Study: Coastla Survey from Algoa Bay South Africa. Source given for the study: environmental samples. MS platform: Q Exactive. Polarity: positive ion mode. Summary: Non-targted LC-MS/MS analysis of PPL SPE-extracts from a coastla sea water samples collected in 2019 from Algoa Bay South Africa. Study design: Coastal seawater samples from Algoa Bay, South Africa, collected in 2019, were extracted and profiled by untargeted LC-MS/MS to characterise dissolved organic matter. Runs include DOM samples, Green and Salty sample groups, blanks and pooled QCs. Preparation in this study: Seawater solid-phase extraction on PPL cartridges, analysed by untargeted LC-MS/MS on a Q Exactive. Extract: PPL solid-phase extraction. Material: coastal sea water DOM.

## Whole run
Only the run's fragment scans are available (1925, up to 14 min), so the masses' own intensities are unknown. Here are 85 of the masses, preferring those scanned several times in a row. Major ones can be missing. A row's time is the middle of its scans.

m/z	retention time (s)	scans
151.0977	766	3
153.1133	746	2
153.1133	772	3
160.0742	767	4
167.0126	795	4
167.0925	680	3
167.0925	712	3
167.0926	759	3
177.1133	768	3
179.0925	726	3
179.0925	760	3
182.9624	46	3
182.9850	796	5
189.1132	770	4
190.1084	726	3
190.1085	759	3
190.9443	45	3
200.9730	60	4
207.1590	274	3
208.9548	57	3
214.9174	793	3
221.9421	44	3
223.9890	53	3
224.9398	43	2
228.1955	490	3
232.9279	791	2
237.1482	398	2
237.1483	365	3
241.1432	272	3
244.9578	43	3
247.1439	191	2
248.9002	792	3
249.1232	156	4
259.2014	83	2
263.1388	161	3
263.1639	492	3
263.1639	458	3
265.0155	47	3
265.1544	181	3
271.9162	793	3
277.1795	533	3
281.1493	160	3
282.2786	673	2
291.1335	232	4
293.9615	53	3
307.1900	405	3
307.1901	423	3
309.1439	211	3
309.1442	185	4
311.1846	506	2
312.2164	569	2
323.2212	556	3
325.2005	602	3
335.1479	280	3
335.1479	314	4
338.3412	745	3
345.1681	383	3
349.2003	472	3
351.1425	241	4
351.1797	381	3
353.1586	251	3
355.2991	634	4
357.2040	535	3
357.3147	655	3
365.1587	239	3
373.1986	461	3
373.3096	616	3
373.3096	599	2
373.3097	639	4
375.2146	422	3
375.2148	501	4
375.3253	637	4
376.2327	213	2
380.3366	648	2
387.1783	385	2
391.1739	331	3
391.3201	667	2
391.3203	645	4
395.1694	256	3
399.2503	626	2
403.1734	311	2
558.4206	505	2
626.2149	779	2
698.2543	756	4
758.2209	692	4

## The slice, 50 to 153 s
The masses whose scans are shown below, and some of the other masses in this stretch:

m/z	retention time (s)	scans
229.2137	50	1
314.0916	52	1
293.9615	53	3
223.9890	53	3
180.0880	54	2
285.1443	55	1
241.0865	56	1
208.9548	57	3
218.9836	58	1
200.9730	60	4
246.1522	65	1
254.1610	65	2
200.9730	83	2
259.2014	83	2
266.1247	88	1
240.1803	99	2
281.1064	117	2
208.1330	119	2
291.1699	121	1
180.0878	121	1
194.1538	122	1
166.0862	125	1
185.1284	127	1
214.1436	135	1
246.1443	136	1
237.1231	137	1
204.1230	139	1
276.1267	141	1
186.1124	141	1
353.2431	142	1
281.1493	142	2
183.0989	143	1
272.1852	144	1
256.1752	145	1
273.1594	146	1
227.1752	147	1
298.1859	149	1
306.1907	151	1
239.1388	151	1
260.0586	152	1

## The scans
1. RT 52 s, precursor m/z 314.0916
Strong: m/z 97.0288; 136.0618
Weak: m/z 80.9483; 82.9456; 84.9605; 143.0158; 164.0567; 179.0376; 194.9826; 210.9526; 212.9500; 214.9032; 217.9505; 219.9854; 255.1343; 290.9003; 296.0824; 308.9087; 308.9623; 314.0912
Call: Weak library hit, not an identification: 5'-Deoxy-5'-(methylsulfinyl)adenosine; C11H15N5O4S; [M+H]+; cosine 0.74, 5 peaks. Candidate ion formulas, none certain: C11H16N5O4S+ 0.75. If right, neutral C11H15N5O4S, [M+H]+. Assuming C11H16N5O4S+: assigned ions: 296.0824 C11H14N5O3S+, 164.0567 C6H6N5O+, 136.0618 C5H6N5+, 97.0288 C5H5O2+.

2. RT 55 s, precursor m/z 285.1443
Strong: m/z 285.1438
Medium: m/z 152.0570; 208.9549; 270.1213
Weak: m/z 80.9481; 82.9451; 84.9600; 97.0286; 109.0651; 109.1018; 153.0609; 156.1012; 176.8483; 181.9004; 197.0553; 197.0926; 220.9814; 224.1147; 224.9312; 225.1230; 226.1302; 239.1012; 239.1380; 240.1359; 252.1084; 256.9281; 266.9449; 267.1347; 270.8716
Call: Composition C13H21N2O5+; not identified further. A better scan would help confirm this.

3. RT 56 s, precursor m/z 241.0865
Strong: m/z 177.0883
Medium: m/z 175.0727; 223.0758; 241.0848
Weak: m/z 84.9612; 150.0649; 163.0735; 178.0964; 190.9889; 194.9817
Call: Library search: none. No confident formula. Neutral losses: H2O to 223.0758.

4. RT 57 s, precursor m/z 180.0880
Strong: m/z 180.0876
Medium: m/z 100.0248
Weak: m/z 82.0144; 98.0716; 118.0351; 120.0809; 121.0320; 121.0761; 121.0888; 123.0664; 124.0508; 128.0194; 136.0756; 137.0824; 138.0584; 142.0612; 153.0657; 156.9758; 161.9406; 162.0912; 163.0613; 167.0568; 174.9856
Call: Likely formula C7H9N5O ([M+H]+, ion C7H10N5O+). A better scan would help confirm this.
Peaks:
180.0876: C7H10N5O+ precursor
163.0613: C7H7N4O+ (NH3 lost)
137.0824: C6H9N4+ (HNCO lost)
123.0664: C5H7N4+ (C2H3NO lost)

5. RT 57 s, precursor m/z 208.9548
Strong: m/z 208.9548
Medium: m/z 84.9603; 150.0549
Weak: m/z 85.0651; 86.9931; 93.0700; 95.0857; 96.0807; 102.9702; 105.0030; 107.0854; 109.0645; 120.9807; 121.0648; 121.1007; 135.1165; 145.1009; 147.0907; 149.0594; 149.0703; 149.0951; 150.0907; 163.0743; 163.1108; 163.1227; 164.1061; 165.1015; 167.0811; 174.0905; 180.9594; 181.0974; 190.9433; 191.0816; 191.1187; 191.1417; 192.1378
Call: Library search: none. No confident formula. Neutral losses: CO to 180.9594.

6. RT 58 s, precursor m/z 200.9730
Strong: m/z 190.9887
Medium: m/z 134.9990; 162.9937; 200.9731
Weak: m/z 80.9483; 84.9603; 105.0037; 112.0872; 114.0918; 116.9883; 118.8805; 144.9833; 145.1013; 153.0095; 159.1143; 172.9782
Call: Reads as calcium adduct ion (CaC8H3NO3+). A better scan would help confirm this.

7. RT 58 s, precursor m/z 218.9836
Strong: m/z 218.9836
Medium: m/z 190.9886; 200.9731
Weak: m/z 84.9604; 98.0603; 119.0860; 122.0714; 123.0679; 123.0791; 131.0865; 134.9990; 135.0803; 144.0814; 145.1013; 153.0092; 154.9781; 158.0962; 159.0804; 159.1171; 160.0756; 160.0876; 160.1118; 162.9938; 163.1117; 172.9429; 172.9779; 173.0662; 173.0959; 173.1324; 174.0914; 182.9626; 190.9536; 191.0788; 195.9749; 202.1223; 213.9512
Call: Likely inorganic or metal-containing ion.

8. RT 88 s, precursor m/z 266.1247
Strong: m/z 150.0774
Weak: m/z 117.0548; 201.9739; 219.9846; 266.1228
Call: Likely formula C11H15N5O3 ([M+H]+, ion C11H16N5O3+).
Peaks:
266.1228: C11H16N5O3+ precursor
150.0774: C6H8N5+ (C5H8O3 lost)
117.0548: C5H9O3+ (C6H7N5 lost)
Ranked candidates for C11H15N5O3 [M+H]+:
N6-Methyl-deoxyadenosine, CNc1ncnc2c1ncn2C1CC(O)C(CO)O1 (22%)
none of these (78%)

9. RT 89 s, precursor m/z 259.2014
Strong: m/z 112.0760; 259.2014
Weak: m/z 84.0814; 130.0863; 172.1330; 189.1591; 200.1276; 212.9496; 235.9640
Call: Composition C13H27N2O3+; not identified further.
Peaks:
259.2014: C13H27N2O3+ precursor
172.1330: C9H18NO2+ (C4H9NO lost)
130.0863: C6H12NO2+ (C7H15NO lost)
112.0760: C6H10NO+ (C7H17NO2 lost)
84.0814: C5H10N+ (C8H17NO3 lost)

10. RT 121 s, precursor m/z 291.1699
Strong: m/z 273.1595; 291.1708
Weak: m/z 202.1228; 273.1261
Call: [M+H]+ of C16H22N2O3; a weak lead is Procaterol, CCC(NC(C)C)C(O)c1ccc(O)c2nc(O)ccc12 or something close to it.
Peaks:
291.1708: C16H23N2O3+ precursor
273.1595: C16H21N2O2+ (H2O lost)
Ranked candidates for C16H22N2O3 [M+H]+:
Procaterol, CCC(NC(C)C)C(O)c1ccc(O)c2nc(O)ccc12 (39%)
CC1CC23NC4CCN2C(=O)CCC32C(CC(=O)C42)C1O (in silico) (3%)
none of these (58%)

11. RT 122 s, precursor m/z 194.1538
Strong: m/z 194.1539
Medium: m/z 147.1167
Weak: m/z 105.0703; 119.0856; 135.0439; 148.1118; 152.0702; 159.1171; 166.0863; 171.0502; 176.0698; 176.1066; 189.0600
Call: Composition C12H20NO+; not identified further.
Peaks:
194.1539: C12H20NO+ precursor
148.1118: C10H14N+ (C2H6O lost)
147.1167: C11H15+ (CH5NO lost)
119.0856: C9H11+ (C3H9NO lost)
105.0703: C8H9+ (C4H11NO lost)

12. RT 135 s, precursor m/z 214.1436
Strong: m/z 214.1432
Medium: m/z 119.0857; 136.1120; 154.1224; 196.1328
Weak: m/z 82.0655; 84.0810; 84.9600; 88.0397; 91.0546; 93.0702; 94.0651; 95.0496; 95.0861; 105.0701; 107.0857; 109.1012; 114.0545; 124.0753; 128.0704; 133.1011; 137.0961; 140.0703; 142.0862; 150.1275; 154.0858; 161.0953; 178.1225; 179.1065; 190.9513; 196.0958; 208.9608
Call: Composition C11H20NO3+; not identified further.
Peaks:
214.1432: C11H20NO3+ precursor
196.1328: C11H18NO2+ (H2O lost)
179.1065: C11H15O2+ (H2O + NH3 lost)
178.1225: C11H16NO+ (2 H2O lost)
154.1224: C9H16NO+ (C2H4O2 lost)
142.0862: C7H12NO2+ (C4H8O lost)
140.0703: C7H10NO2+ (C4H10O lost)
137.0961: C9H13O+ (C2H7NO2 lost)
136.1120: C9H14N+ (C2H6O3 lost)
119.0857: C9H11+
109.1012: C8H13+ (C3H7NO3 lost)
105.0701: C8H9+
95.0861: C7H11+ (C4H9NO3 lost)
94.0651: C6H8N+ (C5H12O3 lost)
93.0702: C7H9+ (C4H11NO3 lost)
91.0546: C7H7+
88.0397: C3H6NO2+ (C8H14O lost)
82.0655: C5H8N+ (C6H12O3 lost)

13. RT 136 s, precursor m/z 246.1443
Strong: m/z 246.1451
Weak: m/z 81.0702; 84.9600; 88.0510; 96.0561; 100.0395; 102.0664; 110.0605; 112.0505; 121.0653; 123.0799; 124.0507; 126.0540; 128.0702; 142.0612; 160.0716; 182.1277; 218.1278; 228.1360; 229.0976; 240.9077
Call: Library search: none. Candidate ion formulas, none certain: C10H20N3O4+ 0.85. If right, neutral C10H19N3O4, [M+H]+. Assuming C10H20N3O4+: assigned ions: 160.0716 C5H10N3O3+, 142.0612 C5H8N3O2+, 128.0702 C6H10NO2+, 124.0507 C5H6N3O+, 123.0799 C8H11O+, 121.0653 C8H9O+, 112.0505 C4H6N3O+, 110.0605 C6H8NO+, 102.0664 C3H8N3O+, 100.0395 C4H6NO2+, 96.0561 C4H6N3+, 81.0702 C6H9+.

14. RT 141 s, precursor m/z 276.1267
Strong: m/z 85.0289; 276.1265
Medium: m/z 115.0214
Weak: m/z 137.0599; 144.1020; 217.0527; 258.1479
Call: Ion formula probably C12H22NO4S+.
Peaks:
276.1265: C12H22NO4S+ precursor
217.0527: C9H13O4S+ (C3H9N lost)
137.0599: C8H9O2+
115.0214: C5H7OS+ (C7H15NO3 lost)
85.0289: C4H5O2+ (C8H17NO2S lost)

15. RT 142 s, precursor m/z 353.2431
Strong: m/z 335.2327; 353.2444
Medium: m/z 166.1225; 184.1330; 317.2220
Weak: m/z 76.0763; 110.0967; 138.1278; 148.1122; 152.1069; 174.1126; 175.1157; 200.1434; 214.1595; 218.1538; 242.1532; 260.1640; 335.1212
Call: Likely formula C19H32N2O4 ([M+H]+, ion C19H33N2O4+).
Peaks:
353.2444: C19H33N2O4+ precursor
335.2327: C19H31N2O3+ (H2O lost)
317.2220: C19H29N2O2+ (2 H2O lost)
260.1640: C16H22NO2+
218.1538: C14H20NO+ (C5H13NO3 lost)
184.1330: C10H18NO2+ (C9H15NO2 lost)
174.1126: C8H16NO3+ (C11H17NO lost)
166.1225: C10H16NO+ (C9H17NO3 lost)
152.1069: C9H14NO+
148.1122: C10H14N+
138.1278: C9H16N+

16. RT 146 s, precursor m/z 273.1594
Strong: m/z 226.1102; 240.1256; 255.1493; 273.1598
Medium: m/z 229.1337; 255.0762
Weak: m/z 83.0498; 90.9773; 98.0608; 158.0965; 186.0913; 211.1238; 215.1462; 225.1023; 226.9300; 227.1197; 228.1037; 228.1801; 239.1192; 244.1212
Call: Likely formula C16H20N2O2 ([M+H]+, ion C16H21N2O2+).
Peaks:
273.1598: C16H21N2O2+ precursor
255.1493: C16H19N2O+ (H2O lost)
240.1256: C15H16N2O+•
229.1337: C14H17N2O+ (C2H4O lost)
226.1102: C14H14N2O+•
225.1023: C14H13N2O+
211.1238: C14H15N2+ (C2H6O2 lost)
186.0913: C12H12NO+ (C4H9NO lost)
158.0965: C11H12N+ (C5H9NO2 lost)

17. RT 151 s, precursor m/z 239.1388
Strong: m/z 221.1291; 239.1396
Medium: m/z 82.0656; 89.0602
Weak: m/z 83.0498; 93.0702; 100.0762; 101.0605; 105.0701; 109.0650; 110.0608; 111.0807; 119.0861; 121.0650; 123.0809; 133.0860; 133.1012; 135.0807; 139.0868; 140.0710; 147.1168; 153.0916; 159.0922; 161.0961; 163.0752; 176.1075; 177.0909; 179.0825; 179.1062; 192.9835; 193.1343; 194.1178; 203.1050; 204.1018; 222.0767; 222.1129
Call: Composition C12H19N2O3+; not identified further.
Peaks:
239.1396: C12H19N2O3+ precursor
222.1129: C12H16NO3+ (NH3 lost)
221.1291: C12H17N2O2+ (H2O lost)
204.1018: C12H14NO2+ (H2O + NH3 lost)
194.1178: C11H16NO2+ (CH3NO lost)
193.1343: C11H17N2O+ (CH2O2 lost)
179.1062: C11H15O2+ (CH4N2O lost)
179.0825: C9H11N2O2+ (C3H8O lost)
177.0909: C11H13O2+ (CH6N2O lost)
176.1075: C11H14NO+ (CH5NO2 lost)
163.0752: C10H11O2+ (C2H8N2O lost)
161.0961: C11H13O+ (CH6N2O2 lost)
159.0922: C10H11N2+
153.0916: C9H13O2+ (C3H6N2O lost)
147.1168: C11H15+ (CH4N2O3 lost)
140.0710: C7H10NO2+ (C5H9NO lost)
139.0868: C7H11N2O+ (C5H8O2 lost)
123.0809: C8H11O+ (C4H8N2O2 lost)
121.0650: C8H9O+ (C4H10N2O2 lost)
119.0861: C9H11+ (C3H8N2O3 lost)
111.0807: C7H11O+ (C5H8N2O2 lost)
110.0608: C6H8NO+ (C6H11NO2 lost)
109.0650: C7H9O+ (C5H10N2O2 lost)
105.0701: C8H9+ (C4H10N2O3 lost)
101.0605: C5H9O2+ (C7H10N2O lost)
100.0762: C5H10NO+ (C7H9NO2 lost)
93.0702: C7H9+ (C5H10N2O3 lost)
83.0498: C5H7O+ (C7H12N2O2 lost)
82.0656: C5H8N+ (C7H11NO3 lost)

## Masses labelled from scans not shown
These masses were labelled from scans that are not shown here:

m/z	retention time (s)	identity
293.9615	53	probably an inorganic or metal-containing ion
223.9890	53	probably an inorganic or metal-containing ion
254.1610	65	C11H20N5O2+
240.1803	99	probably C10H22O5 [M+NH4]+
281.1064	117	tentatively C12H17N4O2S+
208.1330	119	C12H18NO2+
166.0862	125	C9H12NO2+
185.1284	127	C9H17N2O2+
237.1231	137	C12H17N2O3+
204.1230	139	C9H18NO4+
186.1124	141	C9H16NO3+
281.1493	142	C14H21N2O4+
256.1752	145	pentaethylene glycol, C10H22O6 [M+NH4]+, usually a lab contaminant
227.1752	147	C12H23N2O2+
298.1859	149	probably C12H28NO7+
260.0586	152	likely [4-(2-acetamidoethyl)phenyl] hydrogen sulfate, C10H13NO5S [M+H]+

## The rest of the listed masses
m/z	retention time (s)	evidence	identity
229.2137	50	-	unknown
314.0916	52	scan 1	unknown
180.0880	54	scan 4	probably C7H9N5O [M+H]+
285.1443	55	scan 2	probably C13H21N2O5+
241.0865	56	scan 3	unknown
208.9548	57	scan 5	unknown
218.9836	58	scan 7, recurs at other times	probably an inorganic or metal-containing ion (perhaps background, or a peak's tail)
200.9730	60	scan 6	probably a calcium adduct ion
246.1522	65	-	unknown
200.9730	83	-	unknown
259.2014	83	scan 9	C13H27N2O3+
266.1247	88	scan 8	probably C11H15N5O3 [M+H]+
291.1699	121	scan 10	tentatively Procaterol or an isomer, C16H22N2O3 [M+H]+
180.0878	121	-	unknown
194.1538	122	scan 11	C12H20NO+
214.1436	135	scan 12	C11H20NO3+
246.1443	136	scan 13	unknown
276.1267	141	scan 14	tentatively C12H22NO4S+
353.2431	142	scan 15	probably C19H32N2O4 [M+H]+
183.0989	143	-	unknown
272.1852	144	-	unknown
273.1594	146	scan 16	probably C16H20N2O2 [M+H]+
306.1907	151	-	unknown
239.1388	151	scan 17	C12H19N2O3+